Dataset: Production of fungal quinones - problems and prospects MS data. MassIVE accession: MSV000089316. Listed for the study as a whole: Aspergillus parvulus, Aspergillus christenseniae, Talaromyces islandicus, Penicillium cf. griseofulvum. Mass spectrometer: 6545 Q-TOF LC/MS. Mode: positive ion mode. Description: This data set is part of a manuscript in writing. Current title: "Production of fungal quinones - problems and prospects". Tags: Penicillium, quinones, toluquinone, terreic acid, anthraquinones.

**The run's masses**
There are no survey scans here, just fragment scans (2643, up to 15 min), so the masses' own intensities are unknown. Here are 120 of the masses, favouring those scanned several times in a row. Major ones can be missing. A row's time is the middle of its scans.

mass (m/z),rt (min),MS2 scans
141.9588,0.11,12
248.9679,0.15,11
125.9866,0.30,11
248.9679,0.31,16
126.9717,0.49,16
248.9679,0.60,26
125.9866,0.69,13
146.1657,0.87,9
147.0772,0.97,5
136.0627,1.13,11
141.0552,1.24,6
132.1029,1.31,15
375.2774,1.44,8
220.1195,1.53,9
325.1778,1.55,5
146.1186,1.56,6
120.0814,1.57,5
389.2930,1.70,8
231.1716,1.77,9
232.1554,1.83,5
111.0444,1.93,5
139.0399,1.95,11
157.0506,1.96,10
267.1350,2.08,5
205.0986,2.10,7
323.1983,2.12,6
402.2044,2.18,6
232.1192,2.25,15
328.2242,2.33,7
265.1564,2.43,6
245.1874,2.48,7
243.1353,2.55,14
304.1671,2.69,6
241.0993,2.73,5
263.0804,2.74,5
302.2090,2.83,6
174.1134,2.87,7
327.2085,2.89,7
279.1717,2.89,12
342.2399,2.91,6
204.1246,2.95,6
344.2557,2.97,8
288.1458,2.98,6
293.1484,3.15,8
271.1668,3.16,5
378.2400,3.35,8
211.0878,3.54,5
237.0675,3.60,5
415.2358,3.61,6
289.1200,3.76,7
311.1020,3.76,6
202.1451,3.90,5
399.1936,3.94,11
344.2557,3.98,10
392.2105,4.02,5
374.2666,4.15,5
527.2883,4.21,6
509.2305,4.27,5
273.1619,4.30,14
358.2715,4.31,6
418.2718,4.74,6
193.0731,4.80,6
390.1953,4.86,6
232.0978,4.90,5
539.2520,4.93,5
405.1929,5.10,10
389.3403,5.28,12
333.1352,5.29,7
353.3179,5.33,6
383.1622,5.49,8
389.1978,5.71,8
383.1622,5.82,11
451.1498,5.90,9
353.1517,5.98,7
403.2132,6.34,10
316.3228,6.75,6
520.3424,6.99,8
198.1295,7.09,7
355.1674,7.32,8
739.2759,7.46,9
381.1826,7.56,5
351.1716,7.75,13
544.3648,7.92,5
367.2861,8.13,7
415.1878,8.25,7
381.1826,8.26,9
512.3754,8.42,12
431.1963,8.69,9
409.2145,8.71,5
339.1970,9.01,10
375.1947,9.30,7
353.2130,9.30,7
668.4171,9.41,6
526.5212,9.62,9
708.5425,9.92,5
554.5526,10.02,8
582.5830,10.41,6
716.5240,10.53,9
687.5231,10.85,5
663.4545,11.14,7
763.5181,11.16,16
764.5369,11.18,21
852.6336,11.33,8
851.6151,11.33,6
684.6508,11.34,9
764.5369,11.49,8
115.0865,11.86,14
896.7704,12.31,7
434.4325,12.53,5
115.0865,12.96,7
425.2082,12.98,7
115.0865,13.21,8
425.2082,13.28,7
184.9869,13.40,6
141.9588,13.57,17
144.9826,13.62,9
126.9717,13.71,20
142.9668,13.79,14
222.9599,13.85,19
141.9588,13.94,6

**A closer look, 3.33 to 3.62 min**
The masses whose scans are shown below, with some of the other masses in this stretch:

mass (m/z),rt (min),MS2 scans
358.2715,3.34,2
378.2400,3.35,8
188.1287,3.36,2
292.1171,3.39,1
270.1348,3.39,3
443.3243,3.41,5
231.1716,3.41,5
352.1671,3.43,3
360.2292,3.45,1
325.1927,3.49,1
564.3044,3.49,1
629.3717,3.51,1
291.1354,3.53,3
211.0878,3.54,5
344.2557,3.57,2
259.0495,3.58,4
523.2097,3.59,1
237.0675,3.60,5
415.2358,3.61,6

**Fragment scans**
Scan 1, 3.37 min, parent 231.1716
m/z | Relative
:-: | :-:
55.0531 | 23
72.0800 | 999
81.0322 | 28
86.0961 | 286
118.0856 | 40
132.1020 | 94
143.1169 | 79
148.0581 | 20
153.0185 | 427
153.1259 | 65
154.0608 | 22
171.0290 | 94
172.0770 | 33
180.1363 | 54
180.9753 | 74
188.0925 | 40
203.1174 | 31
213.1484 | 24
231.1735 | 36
Ion C11H23N2O3+, likely [M+H]+ of C11H22N2O3; structure open.
Ranked candidates for C11H22N2O3 [M+H]+: Valylleucine, CC(C)CC(NC(=O)C(N)C(C)C)C(=O)O 0.20; ValylIsoleucine, CCC(C)C(NC(=O)C(N)C(C)C)C(=O)O 0.04; none of these 0.76
Assigned peaks: 72.0800 = C4H10N+; 86.0961 = C5H12N+; 118.0856 = C5H12NO2+; 132.1020 = C6H14NO2+ loss of C5H9NO; 143.1169 = C7H15N2O+ loss of C4H8O2; 153.1259 = C10H17O+ loss of CH6N2O2

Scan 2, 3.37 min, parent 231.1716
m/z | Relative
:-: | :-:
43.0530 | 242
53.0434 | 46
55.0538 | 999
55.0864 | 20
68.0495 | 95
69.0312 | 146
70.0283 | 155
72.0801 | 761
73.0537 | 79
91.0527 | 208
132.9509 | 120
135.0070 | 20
Tentatively Valylleucine, CC(C)CC(NC(=O)C(N)C(C)C)C(=O)O or a related isomer (C11H22N2O3, [M+H]+).
Assigned peaks: 43.0530 = C3H7+; 55.0538 = C4H7+; 68.0495 = C4H6N+; 70.0283 = C3H4NO+; 72.0801 = C4H10N+

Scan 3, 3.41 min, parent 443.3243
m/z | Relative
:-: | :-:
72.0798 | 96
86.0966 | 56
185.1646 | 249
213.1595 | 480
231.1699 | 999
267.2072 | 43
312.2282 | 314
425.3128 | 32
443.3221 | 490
Ion C22H43N4O5+, likely [M+H]+ of C22H42N4O5; structure open.
Ranked candidates for C22H42N4O5 [M+H]+: CC(C)CC(NC(=O)C(NC(=O)C(CC(C)C)NC(=O)C(N)C(C)C)C(C)C)C(=O)O 0.11; none of these 0.89
Assigned peaks: 72.0798 = C4H10N+; 86.0966 = C5H12N+; 185.1646 = C10H21N2O+; 213.1595 = C11H21N2O2+; 231.1699 = C11H23N2O3+; 267.2072 = C15H27N2O2+; 312.2282 = C16H30N3O3+; 443.3221 = C22H43N4O5+ (precursor)

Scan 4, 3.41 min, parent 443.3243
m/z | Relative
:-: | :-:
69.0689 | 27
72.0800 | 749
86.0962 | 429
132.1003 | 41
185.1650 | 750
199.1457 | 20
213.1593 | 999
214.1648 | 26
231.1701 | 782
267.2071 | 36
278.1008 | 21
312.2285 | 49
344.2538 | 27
Ion C22H43N4O5+, likely [M+H]+ of C22H42N4O5; structure open. Likely class: Polypeptides.
Ranked candidates for C22H42N4O5 [M+H]+: CC(C)CC(NC(=O)C(NC(=O)C(CC(C)C)NC(=O)C(N)C(C)C)C(C)C)C(=O)O 0.11; none of these 0.89
Assigned peaks: 72.0800 = C4H10N+; 86.0962 = C5H12N+; 185.1650 = C10H21N2O+; 213.1593 = C11H21N2O2+; 231.1701 = C11H23N2O3+; 312.2285 = C16H30N3O3+

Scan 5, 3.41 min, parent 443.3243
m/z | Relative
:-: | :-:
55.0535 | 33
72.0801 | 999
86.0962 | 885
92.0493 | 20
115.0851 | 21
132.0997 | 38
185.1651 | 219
Ion C22H43N4O5+, likely [M+H]+ of C22H42N4O5; structure open.
Ranked candidates for C22H42N4O5 [M+H]+: CC(C)CC(NC(=O)C(NC(=O)C(CC(C)C)NC(=O)C(N)C(C)C)C(C)C)C(=O)O 0.11; none of these 0.89
Assigned peaks: 72.0801 = C4H10N+; 86.0962 = C5H12N+; 185.1651 = C10H21N2O+

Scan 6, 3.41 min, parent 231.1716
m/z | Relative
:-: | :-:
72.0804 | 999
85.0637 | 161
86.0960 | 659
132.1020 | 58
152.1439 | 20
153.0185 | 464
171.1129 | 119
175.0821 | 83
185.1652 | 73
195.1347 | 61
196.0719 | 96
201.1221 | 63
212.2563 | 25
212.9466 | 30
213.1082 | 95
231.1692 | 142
Tentatively ValylIsoleucine, CCC(C)C(NC(=O)C(N)C(C)C)C(=O)O or a related isomer (C11H22N2O3, [M+H]+).
Assigned peaks: 72.0804 = C4H10N+; 85.0637 = C5H9O+; 86.0960 = C5H12N+; 132.1020 = C6H14NO2+ loss of C5H9NO; 171.1129 = C8H15N2O2+ loss of C3H8O; 185.1652 = C10H21N2O+ loss of CH2O2; 201.1221 = C9H17N2O3+ loss of C2H6; 231.1692 = C11H23N2O3+ (precursor)

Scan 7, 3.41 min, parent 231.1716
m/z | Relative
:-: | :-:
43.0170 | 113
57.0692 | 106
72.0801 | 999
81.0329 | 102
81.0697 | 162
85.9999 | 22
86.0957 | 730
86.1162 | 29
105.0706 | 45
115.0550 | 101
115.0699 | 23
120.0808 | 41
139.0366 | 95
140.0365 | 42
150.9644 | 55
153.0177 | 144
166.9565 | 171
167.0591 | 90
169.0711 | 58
Best ion formula, uncertain: C11H23N2O3+.
Ranked candidates for C11H22N2O3 [M+H]+: Valylleucine, CC(C)CC(NC(=O)C(N)C(C)C)C(=O)O 0.13; ValylIsoleucine, CCC(C)C(NC(=O)C(N)C(C)C)C(=O)O 0.04; none of these 0.83
Assigned peaks: 43.0170 = C2H3O+; 57.0692 = C4H9+; 72.0801 = C4H10N+; 81.0329 = C5H5O+; 81.0697 = C6H9+; 86.0957 = C5H12N+; 105.0706 = C8H9+; 115.0550 = C9H7+; 120.0808 = C8H10N+

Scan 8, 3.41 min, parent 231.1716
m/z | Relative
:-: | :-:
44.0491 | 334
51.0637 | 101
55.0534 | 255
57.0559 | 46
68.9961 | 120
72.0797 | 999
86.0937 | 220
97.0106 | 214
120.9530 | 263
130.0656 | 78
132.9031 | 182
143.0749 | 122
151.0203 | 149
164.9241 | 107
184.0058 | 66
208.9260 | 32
Ion C11H23N2O3+, likely [M+H]+ of C11H22N2O3; structure open.
Ranked candidates for C11H22N2O3 [M+H]+: Valylleucine, CC(C)CC(NC(=O)C(N)C(C)C)C(=O)O 0.13; none of these 0.87
Assigned peaks: 44.0491 = C2H6N+; 55.0534 = C4H7+; 68.9961 = C3HO2+; 72.0797 = C4H10N+

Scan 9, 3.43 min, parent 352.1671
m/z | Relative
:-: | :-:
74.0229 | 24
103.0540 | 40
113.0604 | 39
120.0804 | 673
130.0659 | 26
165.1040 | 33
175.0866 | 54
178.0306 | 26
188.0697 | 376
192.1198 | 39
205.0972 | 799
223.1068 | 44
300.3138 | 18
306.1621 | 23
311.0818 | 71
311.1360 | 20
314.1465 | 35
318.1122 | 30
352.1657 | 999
[M+H]+ of C20H21N3O3. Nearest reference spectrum H-phe-trp-oh, NC(Cc1ccccc1)C(=O)NC(Cc1c[nH]c2ccccc12)C(=O)O; the fit is partial, so an isomer is as likely.
Assigned peaks: 103.0540 = C8H7+; 120.0804 = C8H10N+; 130.0659 = C9H8N+; 175.0866 = C10H11N2O+; 188.0697 = C11H10NO2+; 205.0972 = C11H13N2O2+; 352.1657 = C20H22N3O3+ (precursor)

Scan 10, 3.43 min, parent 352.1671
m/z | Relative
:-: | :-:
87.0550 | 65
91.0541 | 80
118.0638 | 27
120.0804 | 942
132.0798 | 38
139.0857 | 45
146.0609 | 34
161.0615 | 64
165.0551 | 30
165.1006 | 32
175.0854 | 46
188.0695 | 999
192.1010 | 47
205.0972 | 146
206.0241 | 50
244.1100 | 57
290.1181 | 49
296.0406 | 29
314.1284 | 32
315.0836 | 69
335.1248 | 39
C20H21N3O3, [M+H]+: H-phe-trp-oh or an isomer (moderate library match). O=C(NC(Cc1c[nH]c2ccccc12)C(=O)O)C(N)Cc1ccccc1.
Assigned peaks: 120.0804 = C8H10N+; 175.0854 = C10H11N2O+; 188.0695 = C11H10NO2+; 205.0972 = C11H13N2O2+

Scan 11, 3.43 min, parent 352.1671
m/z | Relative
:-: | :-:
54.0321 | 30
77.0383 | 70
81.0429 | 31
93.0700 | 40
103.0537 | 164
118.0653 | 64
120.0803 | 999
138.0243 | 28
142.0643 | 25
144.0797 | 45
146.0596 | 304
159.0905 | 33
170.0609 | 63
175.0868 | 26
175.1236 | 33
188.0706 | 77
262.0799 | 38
[M+H]+ of C20H21N3O3; probably H-phe-trp-oh, NC(Cc1ccccc1)C(=O)NC(Cc1c[nH]c2ccccc12)C(=O)O or a near isomer.
Assigned peaks: 77.0383 = C6H5+; 103.0537 = C8H7+; 118.0653 = C8H8N+; 120.0803 = C8H10N+; 144.0797 = C10H10N+; 146.0596 = C9H8NO+; 188.0706 = C11H10NO2+

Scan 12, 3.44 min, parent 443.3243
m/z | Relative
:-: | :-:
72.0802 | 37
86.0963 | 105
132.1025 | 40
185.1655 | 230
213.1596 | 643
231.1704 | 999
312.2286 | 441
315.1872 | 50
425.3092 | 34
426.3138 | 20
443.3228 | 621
Ion C22H43N4O5+, likely [M+H]+ of C22H42N4O5; structure open.
Ranked candidates for C22H42N4O5 [M+H]+: CC(C)CC(NC(=O)C(NC(=O)C(CC(C)C)NC(=O)C(N)C(C)C)C(C)C)C(=O)O 0.11; none of these 0.89
Assigned peaks: 86.0963 = C5H12N+; 132.1025 = C6H14NO2+; 185.1655 = C10H21N2O+; 213.1596 = C11H21N2O2+; 231.1704 = C11H23N2O3+; 443.3228 = C22H43N4O5+ (precursor)

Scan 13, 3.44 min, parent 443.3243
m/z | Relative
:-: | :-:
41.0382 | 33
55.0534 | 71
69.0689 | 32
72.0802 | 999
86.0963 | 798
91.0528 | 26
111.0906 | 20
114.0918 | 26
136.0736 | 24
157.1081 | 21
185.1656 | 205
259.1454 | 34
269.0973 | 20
Ion C22H43N4O5+, likely [M+H]+ of C22H42N4O5; structure open.
Ranked candidates for C22H42N4O5 [M+H]+: CC(C)CC(NC(=O)C(NC(=O)C(CC(C)C)NC(=O)C(N)C(C)C)C(C)C)C(=O)O 0.11; none of these 0.89
Assigned peaks: 55.0534 = C4H7+; 72.0802 = C4H10N+; 86.0963 = C5H12N+; 185.1656 = C10H21N2O+

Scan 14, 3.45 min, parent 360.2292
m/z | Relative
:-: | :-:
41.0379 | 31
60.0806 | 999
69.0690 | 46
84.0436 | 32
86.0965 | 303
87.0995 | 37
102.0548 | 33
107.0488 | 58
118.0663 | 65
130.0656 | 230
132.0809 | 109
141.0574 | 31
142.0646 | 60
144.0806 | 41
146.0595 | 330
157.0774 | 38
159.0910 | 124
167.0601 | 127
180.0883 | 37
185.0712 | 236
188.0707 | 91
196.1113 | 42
Ion C20H30N3O3+, likely [M]+ of C20H30N3O3; structure open.
Assigned peaks: 60.0806 = C3H10N+; 69.0690 = C5H9+; 86.0965 = C5H12N+; 107.0488 = C7H7O+; 130.0656 = C9H8N+; 132.0809 = C9H10N+; 142.0646 = C10H8N+; 144.0806 = C10H10N+; 146.0595 = C9H8NO+; 159.0910 = C10H11N2+; 167.0601 = C11H7N2+; 185.0712 = C11H9N2O+; 188.0707 = C11H10NO2+; 196.1113 = C14H14N+

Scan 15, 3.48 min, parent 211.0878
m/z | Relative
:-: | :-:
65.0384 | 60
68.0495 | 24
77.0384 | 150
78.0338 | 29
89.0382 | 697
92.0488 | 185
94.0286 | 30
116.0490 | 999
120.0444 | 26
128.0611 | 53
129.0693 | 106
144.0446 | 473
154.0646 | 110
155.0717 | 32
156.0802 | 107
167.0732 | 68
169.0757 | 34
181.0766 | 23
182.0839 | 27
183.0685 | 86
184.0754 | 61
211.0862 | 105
Ion C13H11N2O+, likely [M+H]+ of C13H10N2O; structure open.
Ranked candidates for C13H10N2O [M+H]+: Penicinoline E, O=c1cc(-c2ccc[nH]2)[nH]c2ccccc12 0.41; O=c1c(-c2ccc[nH]2)c[nH]c2ccccc12 (in silico) 0.04; none of these 0.55
Assigned peaks: 65.0384 = C5H5+; 77.0384 = C6H5+; 89.0382 = C7H5+; 92.0488 = C6H6N+; 116.0490 = C8H6N+ loss of C5H5NO; 129.0693 = C10H9+ loss of C3H2N2O; 144.0446 = C9H6NO+ loss of C4H5N; 154.0646 = C11H8N+ loss of C2H3NO; 156.0802 = C11H10N+ loss of C2HNO; 184.0754 = C12H10NO+ loss of HCN; 211.0862 = C13H11N2O+ (precursor)

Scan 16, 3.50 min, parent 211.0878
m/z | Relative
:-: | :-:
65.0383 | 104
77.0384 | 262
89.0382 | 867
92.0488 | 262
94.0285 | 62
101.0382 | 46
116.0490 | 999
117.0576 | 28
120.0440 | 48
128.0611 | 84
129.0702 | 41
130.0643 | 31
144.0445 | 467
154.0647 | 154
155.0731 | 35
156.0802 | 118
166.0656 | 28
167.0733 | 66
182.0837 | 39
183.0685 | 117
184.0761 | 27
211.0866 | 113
Ion C13H11N2O+, likely [M+H]+ of C13H10N2O; structure open. Likely class: Quinolines and derivatives.
Ranked candidates for C13H10N2O [M+H]+: Penicinoline E, O=c1cc(-c2ccc[nH]2)[nH]c2ccccc12 0.41; O=c1c(-c2ccc[nH]2)c[nH]c2ccccc12 (in silico) 0.04; none of these 0.55
Assigned peaks: 65.0383 = C5H5+; 77.0384 = C6H5+; 89.0382 = C7H5+; 92.0488 = C6H6N+; 94.0285 = C5H4NO+; 101.0382 = C8H5+; 116.0490 = C8H6N+ loss of C5H5NO; 120.0440 = C7H6NO+ loss of C6H5N; 129.0702 = C10H9+ loss of C3H2N2O; 144.0445 = C9H6NO+ loss of C4H5N; 154.0647 = C11H8N+ loss of C2H3NO; 156.0802 = C11H10N+ loss of C2HNO; 183.0685 = C12H9NO+•; 211.0866 = C13H11N2O+ (precursor)

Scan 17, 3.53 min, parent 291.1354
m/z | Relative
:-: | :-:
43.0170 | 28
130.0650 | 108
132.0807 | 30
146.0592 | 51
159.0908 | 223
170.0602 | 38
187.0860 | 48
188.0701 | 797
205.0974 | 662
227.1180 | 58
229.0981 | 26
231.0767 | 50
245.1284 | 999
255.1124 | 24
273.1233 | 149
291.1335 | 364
Ion C15H19N2O4+, likely [M+H]+ of C15H18N2O4; structure open.
Ranked candidates for C15H18N2O4 [M+H]+: 3-hydroxybutyroyl tryptophan, CC(O)CC(=O)NC(Cc1c[nH]c2ccccc12)C(=O)O (in silico) 0.08; 2-(2-hydroxybutanoylamino)-3-(1H-indol-3-yl)propanoic acid, CCC(O)C(=O)NC(Cc1c[nH]c2ccccc12)C(=O)O (in silico) 0.05; CCC(O)CC(=O)NC(Cc1c[nH]c2c1=CC=C=2)C(=O)O (in silico) 0.03; none of these 0.84
Assigned peaks: 130.0650 = C9H8N+; 146.0592 = C9H8NO+; 159.0908 = C10H11N2+; 187.0860 = C11H11N2O+; 188.0701 = C11H10NO2+; 205.0974 = C11H13N2O2+ loss of C4H6O2; 227.1180 = C14H15N2O+ loss of CH2O2 + H2O; 231.0767 = C12H11N2O3+ loss of C3H8O; 245.1284 = C14H17N2O2+ loss of CH2O2; 273.1233 = C15H17N2O3+ loss of H2O; 291.1335 = C15H19N2O4+ (precursor)

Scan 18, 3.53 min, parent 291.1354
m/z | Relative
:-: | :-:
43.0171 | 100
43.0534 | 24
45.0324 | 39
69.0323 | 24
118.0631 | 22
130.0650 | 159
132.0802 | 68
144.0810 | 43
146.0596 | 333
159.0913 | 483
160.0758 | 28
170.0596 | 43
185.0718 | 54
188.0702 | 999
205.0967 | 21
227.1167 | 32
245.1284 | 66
Ion C15H19N2O4+, likely [M+H]+ of C15H18N2O4; structure open. Likely class: Carboxylic acids and derivatives.
Ranked candidates for C15H18N2O4 [M+H]+: 3-hydroxybutyroyl tryptophan, CC(O)CC(=O)NC(Cc1c[nH]c2ccccc12)C(=O)O (in silico) 0.17; none of these 0.83
Assigned peaks: 43.0171 = C2H3O+; 130.0650 = C9H8N+; 132.0802 = C9H10N+; 144.0810 = C10H10N+; 146.0596 = C9H8NO+; 159.0913 = C10H11N2+; 170.0596 = C11H8NO+; 188.0702 = C11H10NO2+; 245.1284 = C14H17N2O2+ loss of CH2O2

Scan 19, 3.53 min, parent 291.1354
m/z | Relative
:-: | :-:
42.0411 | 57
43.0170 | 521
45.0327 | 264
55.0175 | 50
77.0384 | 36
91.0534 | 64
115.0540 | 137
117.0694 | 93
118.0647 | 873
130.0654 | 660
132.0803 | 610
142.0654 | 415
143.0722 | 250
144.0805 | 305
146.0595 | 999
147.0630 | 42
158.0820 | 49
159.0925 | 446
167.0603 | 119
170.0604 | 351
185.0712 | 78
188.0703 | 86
Ion C15H19N2O4+, likely [M+H]+ of C15H18N2O4; structure open.
Ranked candidates for C15H18N2O4 [M+H]+: 3-hydroxybutyroyl tryptophan, CC(O)CC(=O)NC(Cc1c[nH]c2ccccc12)C(=O)O (in silico) 0.07; CC(C)OC(=O)NC(Cc1c[nH]c2ccccc12)C(=O)O 0.04; none of these 0.89
Assigned peaks: 43.0170 = C2H3O+; 45.0327 = C2H5O+; 55.0175 = C3H3O+; 91.0534 = C7H7+; 115.0540 = C9H7+; 117.0694 = C9H9+; 118.0647 = C8H8N+; 130.0654 = C9H8N+; 132.0803 = C9H10N+; 142.0654 = C10H8N+; 143.0722 = C10H9N+•; 144.0805 = C10H10N+; 146.0595 = C9H8NO+; 170.0604 = C11H8NO+; 185.0712 = C11H9N2O+; 188.0703 = C11H10NO2+

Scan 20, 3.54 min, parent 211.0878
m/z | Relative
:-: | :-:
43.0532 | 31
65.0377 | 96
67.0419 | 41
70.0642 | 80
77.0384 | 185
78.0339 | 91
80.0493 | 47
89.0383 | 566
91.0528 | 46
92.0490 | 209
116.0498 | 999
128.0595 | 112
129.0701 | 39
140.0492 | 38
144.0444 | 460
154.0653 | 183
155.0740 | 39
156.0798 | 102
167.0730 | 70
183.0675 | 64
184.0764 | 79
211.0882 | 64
The ion is C13H11N2O+.
Assigned peaks: 65.0377 = C5H5+; 77.0384 = C6H5+; 78.0339 = C5H4N+; 80.0493 = C5H6N+; 89.0383 = C7H5+; 91.0528 = C7H7+; 92.0490 = C6H6N+; 116.0498 = C8H6N+ loss of C5H5NO; 144.0444 = C9H6NO+ loss of C4H5N; 154.0653 = C11H8N+ loss of C2H3NO; 156.0798 = C11H10N+ loss of C2HNO; 184.0764 = C12H10NO+ loss of HCN; 211.0882 = C13H11N2O+ (precursor)

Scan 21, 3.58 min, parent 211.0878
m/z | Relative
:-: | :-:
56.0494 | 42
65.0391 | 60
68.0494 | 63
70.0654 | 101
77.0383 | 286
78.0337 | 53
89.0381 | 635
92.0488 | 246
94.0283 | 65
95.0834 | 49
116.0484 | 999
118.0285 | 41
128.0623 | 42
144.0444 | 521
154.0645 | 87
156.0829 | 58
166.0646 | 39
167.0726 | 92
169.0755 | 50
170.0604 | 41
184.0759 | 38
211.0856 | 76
Ion C13H11N2O+, likely [M+H]+ of C13H10N2O; structure open.
Ranked candidates for C13H10N2O [M+H]+: Penicinoline E, O=c1cc(-c2ccc[nH]2)[nH]c2ccccc12 0.41; O=c1c(-c2ccc[nH]2)c[nH]c2ccccc12 (in silico) 0.04; none of these 0.55
Assigned peaks: 56.0494 = C3H6N+; 65.0391 = C5H5+; 68.0494 = C4H6N+; 77.0383 = C6H5+; 78.0337 = C5H4N+; 89.0381 = C7H5+; 92.0488 = C6H6N+; 94.0283 = C5H4NO+; 116.0484 = C8H6N+ loss of C5H5NO; 118.0285 = C7H4NO+ loss of C6H7N; 144.0444 = C9H6NO+ loss of C4H5N; 154.0645 = C11H8N+ loss of C2H3NO; 169.0755 = C11H9N2+ loss of C2H2O; 170.0604 = C11H8NO+ loss of C2H3N; 211.0856 = C13H11N2O+ (precursor)

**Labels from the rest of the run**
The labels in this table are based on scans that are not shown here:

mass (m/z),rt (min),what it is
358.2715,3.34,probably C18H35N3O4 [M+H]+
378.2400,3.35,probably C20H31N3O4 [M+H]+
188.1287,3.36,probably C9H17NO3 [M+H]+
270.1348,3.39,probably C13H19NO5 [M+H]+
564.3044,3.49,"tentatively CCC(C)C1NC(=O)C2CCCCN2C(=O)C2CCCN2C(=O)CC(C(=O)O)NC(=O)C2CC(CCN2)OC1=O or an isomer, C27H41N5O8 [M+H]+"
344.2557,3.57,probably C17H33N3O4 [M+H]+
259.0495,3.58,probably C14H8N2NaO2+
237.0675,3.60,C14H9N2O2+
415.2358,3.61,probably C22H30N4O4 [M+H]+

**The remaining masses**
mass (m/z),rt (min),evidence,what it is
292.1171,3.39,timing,probably [M+Na]+ of the molecule that gives 270.1348 (C13H19NO5)
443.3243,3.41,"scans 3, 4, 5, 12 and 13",probably C22H42N4O5 [M+H]+
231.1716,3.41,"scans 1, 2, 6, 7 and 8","tentatively Valylleucine or an isomer, C11H22N2O3 [M+H]+"
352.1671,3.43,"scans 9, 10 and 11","likely H-phe-trp-oh or an isomer, C20H21N3O3 [M+H]+"
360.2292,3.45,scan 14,probably C20H30N3O3 [M]+
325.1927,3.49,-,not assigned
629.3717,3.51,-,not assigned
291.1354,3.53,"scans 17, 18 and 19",probably C15H18N2O4 [M+H]+
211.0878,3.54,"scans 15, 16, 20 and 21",probably C13H10N2O [M+H]+
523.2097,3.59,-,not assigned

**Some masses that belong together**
- At 3.39 min, 2 masses probably come from one molecule, C13H19NO5: 270.1348 [M+H]+ and 292.1171 [M+Na]+.